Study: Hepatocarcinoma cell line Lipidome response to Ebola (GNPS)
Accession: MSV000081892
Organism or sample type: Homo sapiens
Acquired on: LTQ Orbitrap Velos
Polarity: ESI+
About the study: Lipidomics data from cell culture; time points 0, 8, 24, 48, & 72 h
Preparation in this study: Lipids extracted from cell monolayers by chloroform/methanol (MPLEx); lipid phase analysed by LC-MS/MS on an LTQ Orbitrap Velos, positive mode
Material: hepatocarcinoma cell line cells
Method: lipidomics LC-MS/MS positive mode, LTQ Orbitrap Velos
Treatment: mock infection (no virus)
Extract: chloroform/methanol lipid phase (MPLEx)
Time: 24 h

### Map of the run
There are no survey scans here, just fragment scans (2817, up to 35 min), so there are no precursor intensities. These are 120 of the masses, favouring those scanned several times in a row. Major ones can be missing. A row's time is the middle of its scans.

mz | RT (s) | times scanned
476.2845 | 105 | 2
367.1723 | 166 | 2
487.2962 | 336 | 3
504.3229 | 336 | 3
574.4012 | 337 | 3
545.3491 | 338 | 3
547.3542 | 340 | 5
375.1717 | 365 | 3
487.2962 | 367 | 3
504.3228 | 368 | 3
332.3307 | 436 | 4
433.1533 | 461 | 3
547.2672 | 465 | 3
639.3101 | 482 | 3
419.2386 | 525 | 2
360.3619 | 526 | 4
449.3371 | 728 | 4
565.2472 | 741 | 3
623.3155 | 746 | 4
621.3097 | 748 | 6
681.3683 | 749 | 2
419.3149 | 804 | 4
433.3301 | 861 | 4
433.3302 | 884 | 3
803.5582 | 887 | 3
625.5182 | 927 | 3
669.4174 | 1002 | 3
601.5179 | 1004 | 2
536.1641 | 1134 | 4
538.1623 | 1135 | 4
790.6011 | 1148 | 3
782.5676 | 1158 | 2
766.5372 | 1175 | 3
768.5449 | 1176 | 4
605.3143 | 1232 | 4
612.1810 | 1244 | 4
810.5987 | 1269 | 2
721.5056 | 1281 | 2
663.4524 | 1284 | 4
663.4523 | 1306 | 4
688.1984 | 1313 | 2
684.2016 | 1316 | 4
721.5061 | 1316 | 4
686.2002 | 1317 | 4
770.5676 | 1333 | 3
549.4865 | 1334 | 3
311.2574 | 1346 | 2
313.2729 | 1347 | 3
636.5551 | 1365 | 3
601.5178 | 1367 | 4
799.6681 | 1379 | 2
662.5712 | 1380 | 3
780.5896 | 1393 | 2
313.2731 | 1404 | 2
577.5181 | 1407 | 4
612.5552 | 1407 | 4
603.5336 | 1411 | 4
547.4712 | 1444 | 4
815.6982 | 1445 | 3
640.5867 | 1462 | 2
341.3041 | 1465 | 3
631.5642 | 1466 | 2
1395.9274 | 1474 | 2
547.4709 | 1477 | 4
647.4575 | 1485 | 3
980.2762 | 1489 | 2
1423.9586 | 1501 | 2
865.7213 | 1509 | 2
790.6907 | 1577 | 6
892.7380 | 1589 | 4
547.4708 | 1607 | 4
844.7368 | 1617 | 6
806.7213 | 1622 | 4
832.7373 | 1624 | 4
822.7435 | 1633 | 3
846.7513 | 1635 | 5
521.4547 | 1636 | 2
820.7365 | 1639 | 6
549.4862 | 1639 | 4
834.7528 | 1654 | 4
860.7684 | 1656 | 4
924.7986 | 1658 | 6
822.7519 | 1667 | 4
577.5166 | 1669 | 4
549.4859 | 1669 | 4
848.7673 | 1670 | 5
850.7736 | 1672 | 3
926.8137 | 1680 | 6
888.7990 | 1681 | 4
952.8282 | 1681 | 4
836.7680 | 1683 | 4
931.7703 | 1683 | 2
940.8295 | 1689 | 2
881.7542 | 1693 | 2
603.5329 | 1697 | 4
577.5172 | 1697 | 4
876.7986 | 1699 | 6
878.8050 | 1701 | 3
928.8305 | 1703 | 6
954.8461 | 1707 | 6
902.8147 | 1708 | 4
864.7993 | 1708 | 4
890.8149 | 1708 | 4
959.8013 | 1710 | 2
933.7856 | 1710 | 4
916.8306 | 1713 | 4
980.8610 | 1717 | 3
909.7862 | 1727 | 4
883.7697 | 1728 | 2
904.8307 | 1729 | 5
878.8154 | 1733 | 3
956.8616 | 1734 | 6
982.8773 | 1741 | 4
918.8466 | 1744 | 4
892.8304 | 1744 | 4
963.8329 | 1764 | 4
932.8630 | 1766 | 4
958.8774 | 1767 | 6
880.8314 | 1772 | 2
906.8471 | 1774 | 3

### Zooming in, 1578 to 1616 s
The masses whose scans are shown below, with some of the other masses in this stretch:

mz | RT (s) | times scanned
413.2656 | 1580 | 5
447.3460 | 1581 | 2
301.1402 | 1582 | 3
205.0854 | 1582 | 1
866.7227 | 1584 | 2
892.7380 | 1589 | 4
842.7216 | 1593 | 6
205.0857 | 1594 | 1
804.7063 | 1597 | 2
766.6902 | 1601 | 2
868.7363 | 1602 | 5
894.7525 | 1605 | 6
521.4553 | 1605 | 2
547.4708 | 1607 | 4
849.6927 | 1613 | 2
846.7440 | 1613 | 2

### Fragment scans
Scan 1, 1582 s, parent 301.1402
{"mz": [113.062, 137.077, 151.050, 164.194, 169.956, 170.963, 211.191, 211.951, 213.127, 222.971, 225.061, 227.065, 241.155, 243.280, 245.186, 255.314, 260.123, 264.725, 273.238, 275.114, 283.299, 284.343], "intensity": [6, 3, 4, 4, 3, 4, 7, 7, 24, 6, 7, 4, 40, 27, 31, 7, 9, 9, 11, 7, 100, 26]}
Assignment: Ion formula probably C16H22NaO4+. A better scan would help confirm this. Some main peaks are unassigned, so the spectrum may be mixed.

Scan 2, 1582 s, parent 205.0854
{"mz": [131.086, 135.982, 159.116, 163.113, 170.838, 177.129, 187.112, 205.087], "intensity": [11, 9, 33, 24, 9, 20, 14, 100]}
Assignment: Ion formula probably C12H13O3+. A better scan would help confirm this.

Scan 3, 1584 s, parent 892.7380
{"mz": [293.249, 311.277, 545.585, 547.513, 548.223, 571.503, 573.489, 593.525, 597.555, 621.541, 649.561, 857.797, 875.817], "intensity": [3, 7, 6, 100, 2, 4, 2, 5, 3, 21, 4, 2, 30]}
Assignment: Ion formula C57H98NO6+; adduct and structure open. A better scan would help confirm this.

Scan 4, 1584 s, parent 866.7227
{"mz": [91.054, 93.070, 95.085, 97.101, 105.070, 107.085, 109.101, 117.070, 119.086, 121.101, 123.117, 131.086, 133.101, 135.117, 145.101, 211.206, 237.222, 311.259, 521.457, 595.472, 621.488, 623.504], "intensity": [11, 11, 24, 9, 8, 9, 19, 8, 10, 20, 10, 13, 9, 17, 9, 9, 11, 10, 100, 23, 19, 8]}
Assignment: Lipid: TG 52:7 (C55H92O6, [M+NH4]+).
Peak assignments:
623.504 C41H67O4+
621.488 C41H65O4+
595.472 C39H63O4+
521.457 C33H61O4+
311.259 C19H35O3+
237.222 C16H29O+
211.206 C14H27O+
145.101 C11H13+
135.117 C10H15+
133.101 C10H13+
131.086 C10H11+
123.117 C9H15+
121.101 C9H13+
119.086 C9H11+
117.070 C9H9+
109.101 C8H13+
107.085 C8H11+
105.070 C8H9+
97.101 C7H13+
95.085 C7H11+
93.070 C7H9+
91.054 C7H7+

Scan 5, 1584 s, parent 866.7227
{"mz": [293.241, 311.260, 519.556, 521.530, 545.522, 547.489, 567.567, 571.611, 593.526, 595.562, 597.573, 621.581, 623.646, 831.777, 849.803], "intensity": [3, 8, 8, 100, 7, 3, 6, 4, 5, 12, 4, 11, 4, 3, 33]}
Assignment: Ion formula probably C55H96NO6+.
Peak assignments:
621.581 C40H77O4+
521.530 C35H69O2+

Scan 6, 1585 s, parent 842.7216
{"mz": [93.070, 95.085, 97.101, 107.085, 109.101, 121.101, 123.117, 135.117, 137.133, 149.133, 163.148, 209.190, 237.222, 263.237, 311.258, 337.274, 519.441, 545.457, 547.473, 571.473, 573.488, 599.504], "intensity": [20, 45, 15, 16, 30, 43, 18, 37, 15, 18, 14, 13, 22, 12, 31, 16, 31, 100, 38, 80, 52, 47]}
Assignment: Level 3: TG 50:5 | C53H92O6 | [M+NH4]+.
Peak assignments:
599.504 C39H67O4+
573.488 C37H65O4+
571.473 C37H63O4+
547.473 C35H63O4+
545.457 C35H61O4+
519.441 C33H59O4+
337.274 C21H37O3+
311.258 C19H35O3+
263.237 C18H31O+
237.222 C16H29O+
209.190 C14H25O+
163.148 C12H19+
149.133 C11H17+
137.133 C10H17+
135.117 C10H15+
123.117 C9H15+
121.101 C9H13+
109.101 C8H13+
107.085 C8H11+
97.101 C7H13+
95.085 C7H11+
93.070 C7H9+

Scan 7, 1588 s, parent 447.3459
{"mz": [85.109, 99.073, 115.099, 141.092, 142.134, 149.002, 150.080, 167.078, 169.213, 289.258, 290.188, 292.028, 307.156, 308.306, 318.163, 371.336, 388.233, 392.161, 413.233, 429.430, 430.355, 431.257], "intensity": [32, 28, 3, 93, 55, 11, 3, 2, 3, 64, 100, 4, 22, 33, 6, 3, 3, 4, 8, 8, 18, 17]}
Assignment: Ion formula probably C28H47O4+.
Peak assignments:
290.188 C18H26O3+•
141.092 C8H13O2+

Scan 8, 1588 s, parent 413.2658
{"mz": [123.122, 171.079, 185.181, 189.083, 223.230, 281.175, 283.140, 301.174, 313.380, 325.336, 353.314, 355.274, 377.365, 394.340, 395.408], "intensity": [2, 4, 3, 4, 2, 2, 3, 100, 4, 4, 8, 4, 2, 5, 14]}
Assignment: Ion formula probably C24H38NaO4+. Some main peaks are unassigned, so the spectrum may be mixed.

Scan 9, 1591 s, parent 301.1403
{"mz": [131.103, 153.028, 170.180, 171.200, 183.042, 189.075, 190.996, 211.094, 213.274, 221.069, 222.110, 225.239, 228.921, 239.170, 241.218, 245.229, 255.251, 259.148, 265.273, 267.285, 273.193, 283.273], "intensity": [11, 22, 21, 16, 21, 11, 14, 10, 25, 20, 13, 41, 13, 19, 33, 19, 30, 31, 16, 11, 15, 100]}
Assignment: Ion formula probably C16H22NaO4+. A better scan would help confirm this. Some main peaks are unassigned, so the spectrum may be mixed.

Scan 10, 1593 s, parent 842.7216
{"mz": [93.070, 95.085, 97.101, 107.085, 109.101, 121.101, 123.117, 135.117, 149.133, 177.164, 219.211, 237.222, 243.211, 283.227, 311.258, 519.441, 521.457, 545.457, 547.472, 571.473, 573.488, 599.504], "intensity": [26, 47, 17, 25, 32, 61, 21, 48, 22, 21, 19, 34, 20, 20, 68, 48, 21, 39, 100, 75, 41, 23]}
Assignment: triacylglycerol; TG 50:5; C53H92O6; [M+NH4]+.
Peak assignments:
599.504 C39H67O4+
573.488 C37H65O4+
571.473 C37H63O4+
547.472 C35H63O4+
545.457 C35H61O4+
521.457 C33H61O4+
519.441 C33H59O4+
311.258 C19H35O3+
283.227 C17H31O3+
243.211 C18H27+
237.222 C16H29O+
219.211 C16H27+
177.164 C13H21+
149.133 C11H17+
135.117 C10H15+
123.117 C9H15+
121.101 C9H13+
109.101 C8H13+
107.085 C8H11+
97.101 C7H13+
95.085 C7H11+
93.070 C7H9+

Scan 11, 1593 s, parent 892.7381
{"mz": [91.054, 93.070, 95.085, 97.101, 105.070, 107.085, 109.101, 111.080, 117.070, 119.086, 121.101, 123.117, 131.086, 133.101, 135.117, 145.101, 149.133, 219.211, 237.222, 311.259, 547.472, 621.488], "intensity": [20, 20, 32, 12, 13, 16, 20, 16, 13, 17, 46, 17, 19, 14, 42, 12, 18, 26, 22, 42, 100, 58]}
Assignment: triacylglycerol; TG 54:8; C57H94O6; [M+NH4]+. Sum composition; the individual chains are not resolved.
Peak assignments:
621.488 C41H65O4+
547.472 C35H63O4+
311.259 C19H35O3+
237.222 C16H29O+
219.211 C16H27+
149.133 C11H17+
145.101 C11H13+
135.117 C10H15+
133.101 C10H13+
131.086 C10H11+
123.117 C9H15+
121.101 C9H13+
119.086 C9H11+
117.070 C9H9+
111.080 C7H11O+
109.101 C8H13+
107.085 C8H11+
105.070 C8H9+
97.101 C7H13+
95.085 C7H11+
93.070 C7H9+
91.054 C7H7+

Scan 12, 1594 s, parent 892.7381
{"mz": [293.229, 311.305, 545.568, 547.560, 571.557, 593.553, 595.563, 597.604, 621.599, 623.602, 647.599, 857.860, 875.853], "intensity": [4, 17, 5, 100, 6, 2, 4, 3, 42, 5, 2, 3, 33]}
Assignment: Ion formula probably C57H98NO6+. A better scan would help confirm this. Some main peaks are unassigned, so the spectrum may be mixed.

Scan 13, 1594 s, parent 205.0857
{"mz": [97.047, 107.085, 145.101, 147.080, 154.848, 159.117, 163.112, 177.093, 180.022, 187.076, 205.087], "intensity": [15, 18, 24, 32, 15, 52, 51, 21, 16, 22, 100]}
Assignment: Ion formula probably C12H13O3+. The call may need more than this one scan.

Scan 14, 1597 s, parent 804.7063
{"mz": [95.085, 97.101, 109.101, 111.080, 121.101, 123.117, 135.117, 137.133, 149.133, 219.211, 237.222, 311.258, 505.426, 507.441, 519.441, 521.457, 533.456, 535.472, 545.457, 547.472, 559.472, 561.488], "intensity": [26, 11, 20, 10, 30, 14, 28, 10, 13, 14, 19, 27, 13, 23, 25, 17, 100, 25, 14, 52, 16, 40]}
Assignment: Level 3: TG 47:3 | C50H90O6 | [M+NH4]+.
Peak assignments:
561.488 C36H65O4+
559.472 C36H63O4+
547.472 C35H63O4+
545.457 C35H61O4+
535.472 C34H63O4+
533.456 C34H61O4+
521.457 C33H61O4+
519.441 C33H59O4+
507.441 C32H59O4+
505.426 C32H57O4+
311.258 C19H35O3+
237.222 C16H29O+
219.211 C16H27+
149.133 C11H17+
137.133 C10H17+
135.117 C10H15+
123.117 C9H15+
121.101 C9H13+
111.080 C7H11O+
109.101 C8H13+
97.101 C7H13+
95.085 C7H11+

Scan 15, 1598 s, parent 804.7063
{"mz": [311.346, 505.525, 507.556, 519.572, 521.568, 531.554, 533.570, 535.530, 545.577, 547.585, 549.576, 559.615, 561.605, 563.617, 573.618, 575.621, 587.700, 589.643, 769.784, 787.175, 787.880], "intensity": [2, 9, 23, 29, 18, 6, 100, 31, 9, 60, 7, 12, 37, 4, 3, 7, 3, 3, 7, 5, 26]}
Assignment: Ion formula probably C50H94NO6+. A better scan would help confirm this.

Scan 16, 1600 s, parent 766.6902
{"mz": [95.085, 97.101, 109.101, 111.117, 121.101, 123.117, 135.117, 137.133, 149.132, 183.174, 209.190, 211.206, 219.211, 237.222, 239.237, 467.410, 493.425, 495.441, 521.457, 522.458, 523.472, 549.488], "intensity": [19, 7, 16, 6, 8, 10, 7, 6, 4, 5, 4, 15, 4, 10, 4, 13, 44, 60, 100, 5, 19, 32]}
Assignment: [M+NH4]+ of TG 44:1, C47H88O6 (rule-based lipid annotation).
Peak assignments:
549.488 C35H65O4+
523.472 C33H63O4+
521.457 C33H61O4+
495.441 C31H59O4+
493.425 C31H57O4+
467.410 C29H55O4+
239.237 C16H31O+
237.222 C16H29O+
219.211 C16H27+
211.206 C14H27O+
183.174 C12H23O+
137.133 C10H17+
135.117 C10H15+
123.117 C9H15+
121.101 C9H13+
111.117 C8H15+
109.101 C8H13+
97.101 C7H13+
95.085 C7H11+

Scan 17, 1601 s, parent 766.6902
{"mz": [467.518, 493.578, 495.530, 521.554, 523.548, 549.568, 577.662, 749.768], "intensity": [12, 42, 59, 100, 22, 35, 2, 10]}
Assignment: Ion formula C47H92NO6+; adduct and structure open. A better scan would help confirm this.

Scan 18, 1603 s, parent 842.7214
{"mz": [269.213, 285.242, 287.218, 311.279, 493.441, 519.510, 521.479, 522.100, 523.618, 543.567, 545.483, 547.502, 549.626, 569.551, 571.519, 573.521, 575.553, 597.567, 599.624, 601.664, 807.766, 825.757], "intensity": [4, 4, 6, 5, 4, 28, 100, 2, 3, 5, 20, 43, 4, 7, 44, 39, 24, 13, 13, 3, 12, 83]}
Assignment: Ion formula probably C53H96NO6+.

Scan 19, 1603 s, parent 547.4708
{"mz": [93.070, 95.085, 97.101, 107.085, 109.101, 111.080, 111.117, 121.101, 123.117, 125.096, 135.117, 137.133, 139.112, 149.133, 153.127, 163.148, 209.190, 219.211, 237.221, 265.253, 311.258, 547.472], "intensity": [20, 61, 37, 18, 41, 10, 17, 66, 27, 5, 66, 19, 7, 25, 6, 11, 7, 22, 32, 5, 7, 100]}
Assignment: Ion formula C35H63O4+; adduct and structure open. Class: Glycerolipids.
Peak assignments:
547.472 C35H63O4+ (precursor)
311.258 C19H35O3+
265.253 C18H33O+
237.221 C16H29O+
219.211 C16H27+
209.190 C14H25O+
163.148 C12H19+
153.127 C10H17O+
149.133 C11H17+
139.112 C9H15O+
137.133 C10H17+
135.117 C10H15+
125.096 C8H13O+
123.117 C9H15+
121.101 C9H13+
111.117 C8H15+
111.080 C7H11O+
109.101 C8H13+
107.085 C8H11+
97.101 C7H13+
95.085 C7H11+
93.070 C7H9+

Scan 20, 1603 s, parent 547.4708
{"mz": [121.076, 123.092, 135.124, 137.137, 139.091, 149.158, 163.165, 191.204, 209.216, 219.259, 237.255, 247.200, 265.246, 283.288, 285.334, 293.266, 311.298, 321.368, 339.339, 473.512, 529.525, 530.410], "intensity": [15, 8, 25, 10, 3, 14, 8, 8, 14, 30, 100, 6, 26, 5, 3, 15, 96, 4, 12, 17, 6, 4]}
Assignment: Ion formula C35H63O4+; adduct and structure open. A better scan would help confirm this. Some main peaks are unassigned, so the spectrum may be mixed.

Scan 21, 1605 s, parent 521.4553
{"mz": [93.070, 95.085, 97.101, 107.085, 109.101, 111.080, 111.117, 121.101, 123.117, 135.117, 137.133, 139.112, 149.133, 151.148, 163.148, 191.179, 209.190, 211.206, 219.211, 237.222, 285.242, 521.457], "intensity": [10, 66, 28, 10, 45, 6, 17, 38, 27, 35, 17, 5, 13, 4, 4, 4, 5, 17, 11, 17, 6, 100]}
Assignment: Ion formula C33H61O4+; adduct and structure open. Class: Glycerolipids.
Peak assignments:
521.457 C33H61O4+ (precursor)
285.242 C17H33O3+
237.222 C16H29O+
219.211 C16H27+
211.206 C14H27O+
209.190 C14H25O+
191.179 C14H23+
163.148 C12H19+
151.148 C11H19+
149.133 C11H17+
139.112 C9H15O+
137.133 C10H17+
135.117 C10H15+
123.117 C9H15+
121.101 C9H13+
111.117 C8H15+
111.080 C7H11O+
109.101 C8H13+
107.085 C8H11+
97.101 C7H13+
95.085 C7H11+
93.070 C7H9+

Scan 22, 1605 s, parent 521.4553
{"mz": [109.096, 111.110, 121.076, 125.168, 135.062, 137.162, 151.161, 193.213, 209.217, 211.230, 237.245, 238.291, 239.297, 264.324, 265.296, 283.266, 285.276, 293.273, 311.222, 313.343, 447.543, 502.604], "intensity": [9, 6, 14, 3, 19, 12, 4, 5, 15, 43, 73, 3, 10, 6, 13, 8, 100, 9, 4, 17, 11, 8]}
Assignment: Ion formula C33H61O4+; adduct and structure open. A better scan would help confirm this. Some main peaks are unassigned, so the spectrum may be mixed.

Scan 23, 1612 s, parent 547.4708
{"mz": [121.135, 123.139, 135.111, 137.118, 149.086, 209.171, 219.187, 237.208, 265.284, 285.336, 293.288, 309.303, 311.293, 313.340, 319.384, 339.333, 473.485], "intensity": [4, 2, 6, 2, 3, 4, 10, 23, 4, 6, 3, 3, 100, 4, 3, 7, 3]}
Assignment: Ion formula probably C35H63O4+. A better scan would help confirm this.

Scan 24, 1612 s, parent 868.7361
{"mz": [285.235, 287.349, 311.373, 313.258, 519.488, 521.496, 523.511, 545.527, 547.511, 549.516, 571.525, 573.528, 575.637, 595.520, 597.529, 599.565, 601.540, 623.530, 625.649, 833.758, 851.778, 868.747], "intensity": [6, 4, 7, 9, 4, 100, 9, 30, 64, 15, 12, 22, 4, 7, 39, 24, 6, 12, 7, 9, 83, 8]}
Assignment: Ion formula probably C55H98NO6+. Class: Glycerolipids.
Peak assignments:
868.747 C55H98NO6+ (precursor)
625.649 C41H85O3+
601.540 C36H73O6+
599.565 C40H73NO2+•
573.528 C41H67N+•
547.511 C39H65N+•
521.496 C37H63N+•

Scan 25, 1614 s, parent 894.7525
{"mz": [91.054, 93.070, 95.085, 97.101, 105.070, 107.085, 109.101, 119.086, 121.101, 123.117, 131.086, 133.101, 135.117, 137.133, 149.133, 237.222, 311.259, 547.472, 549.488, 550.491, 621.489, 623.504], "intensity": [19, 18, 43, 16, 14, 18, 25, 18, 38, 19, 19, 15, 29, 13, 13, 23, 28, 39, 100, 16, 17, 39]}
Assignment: triacylglycerol; TG 54:7; C57H96O6; [M+NH4]+.
Peak assignments:
623.504 C41H67O4+
621.489 C41H65O4+
549.488 C35H65O4+
547.472 C35H63O4+
311.259 C19H35O3+
237.222 C16H29O+
149.133 C11H17+
137.133 C10H17+
135.117 C10H15+
133.101 C10H13+
131.086 C10H11+
123.117 C9H15+
121.101 C9H13+
119.086 C9H11+
109.101 C8H13+
107.085 C8H11+
105.070 C8H9+
97.101 C7H13+
95.085 C7H11+
93.070 C7H9+
91.054 C7H7+

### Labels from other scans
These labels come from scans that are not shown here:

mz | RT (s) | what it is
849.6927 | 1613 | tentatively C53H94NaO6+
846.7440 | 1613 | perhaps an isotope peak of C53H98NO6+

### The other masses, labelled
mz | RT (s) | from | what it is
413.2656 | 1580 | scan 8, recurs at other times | tentatively C24H38NaO4+ (the spectrum may be mixed) (perhaps background, or a peak's tail)
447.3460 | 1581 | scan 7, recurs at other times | tentatively C28H47O4+ (perhaps background, or a peak's tail)
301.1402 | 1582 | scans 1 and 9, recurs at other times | tentatively C16H22NaO4+ (the spectrum may be mixed) (perhaps background, or a peak's tail)
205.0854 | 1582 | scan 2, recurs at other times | tentatively C12H13O3+ (perhaps background, or a peak's tail)
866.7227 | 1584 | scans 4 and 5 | TG 52:7, C55H92O6 [M+NH4]+
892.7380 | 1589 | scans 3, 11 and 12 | TG 54:8, C57H94O6 [M+NH4]+
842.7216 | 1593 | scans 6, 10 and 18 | TG 50:5, C53H92O6 [M+NH4]+
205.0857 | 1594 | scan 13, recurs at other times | tentatively C12H13O3+ (perhaps background, or a peak's tail)
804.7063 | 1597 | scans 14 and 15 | TG 47:3, C50H90O6 [M+NH4]+
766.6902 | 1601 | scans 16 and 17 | TG 44:1, C47H88O6 [M+NH4]+
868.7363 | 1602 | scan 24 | tentatively C55H98NO6+
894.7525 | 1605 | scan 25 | TG 54:7, C57H96O6 [M+NH4]+
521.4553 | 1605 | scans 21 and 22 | C33H61O4+
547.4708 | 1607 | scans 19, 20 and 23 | C35H63O4+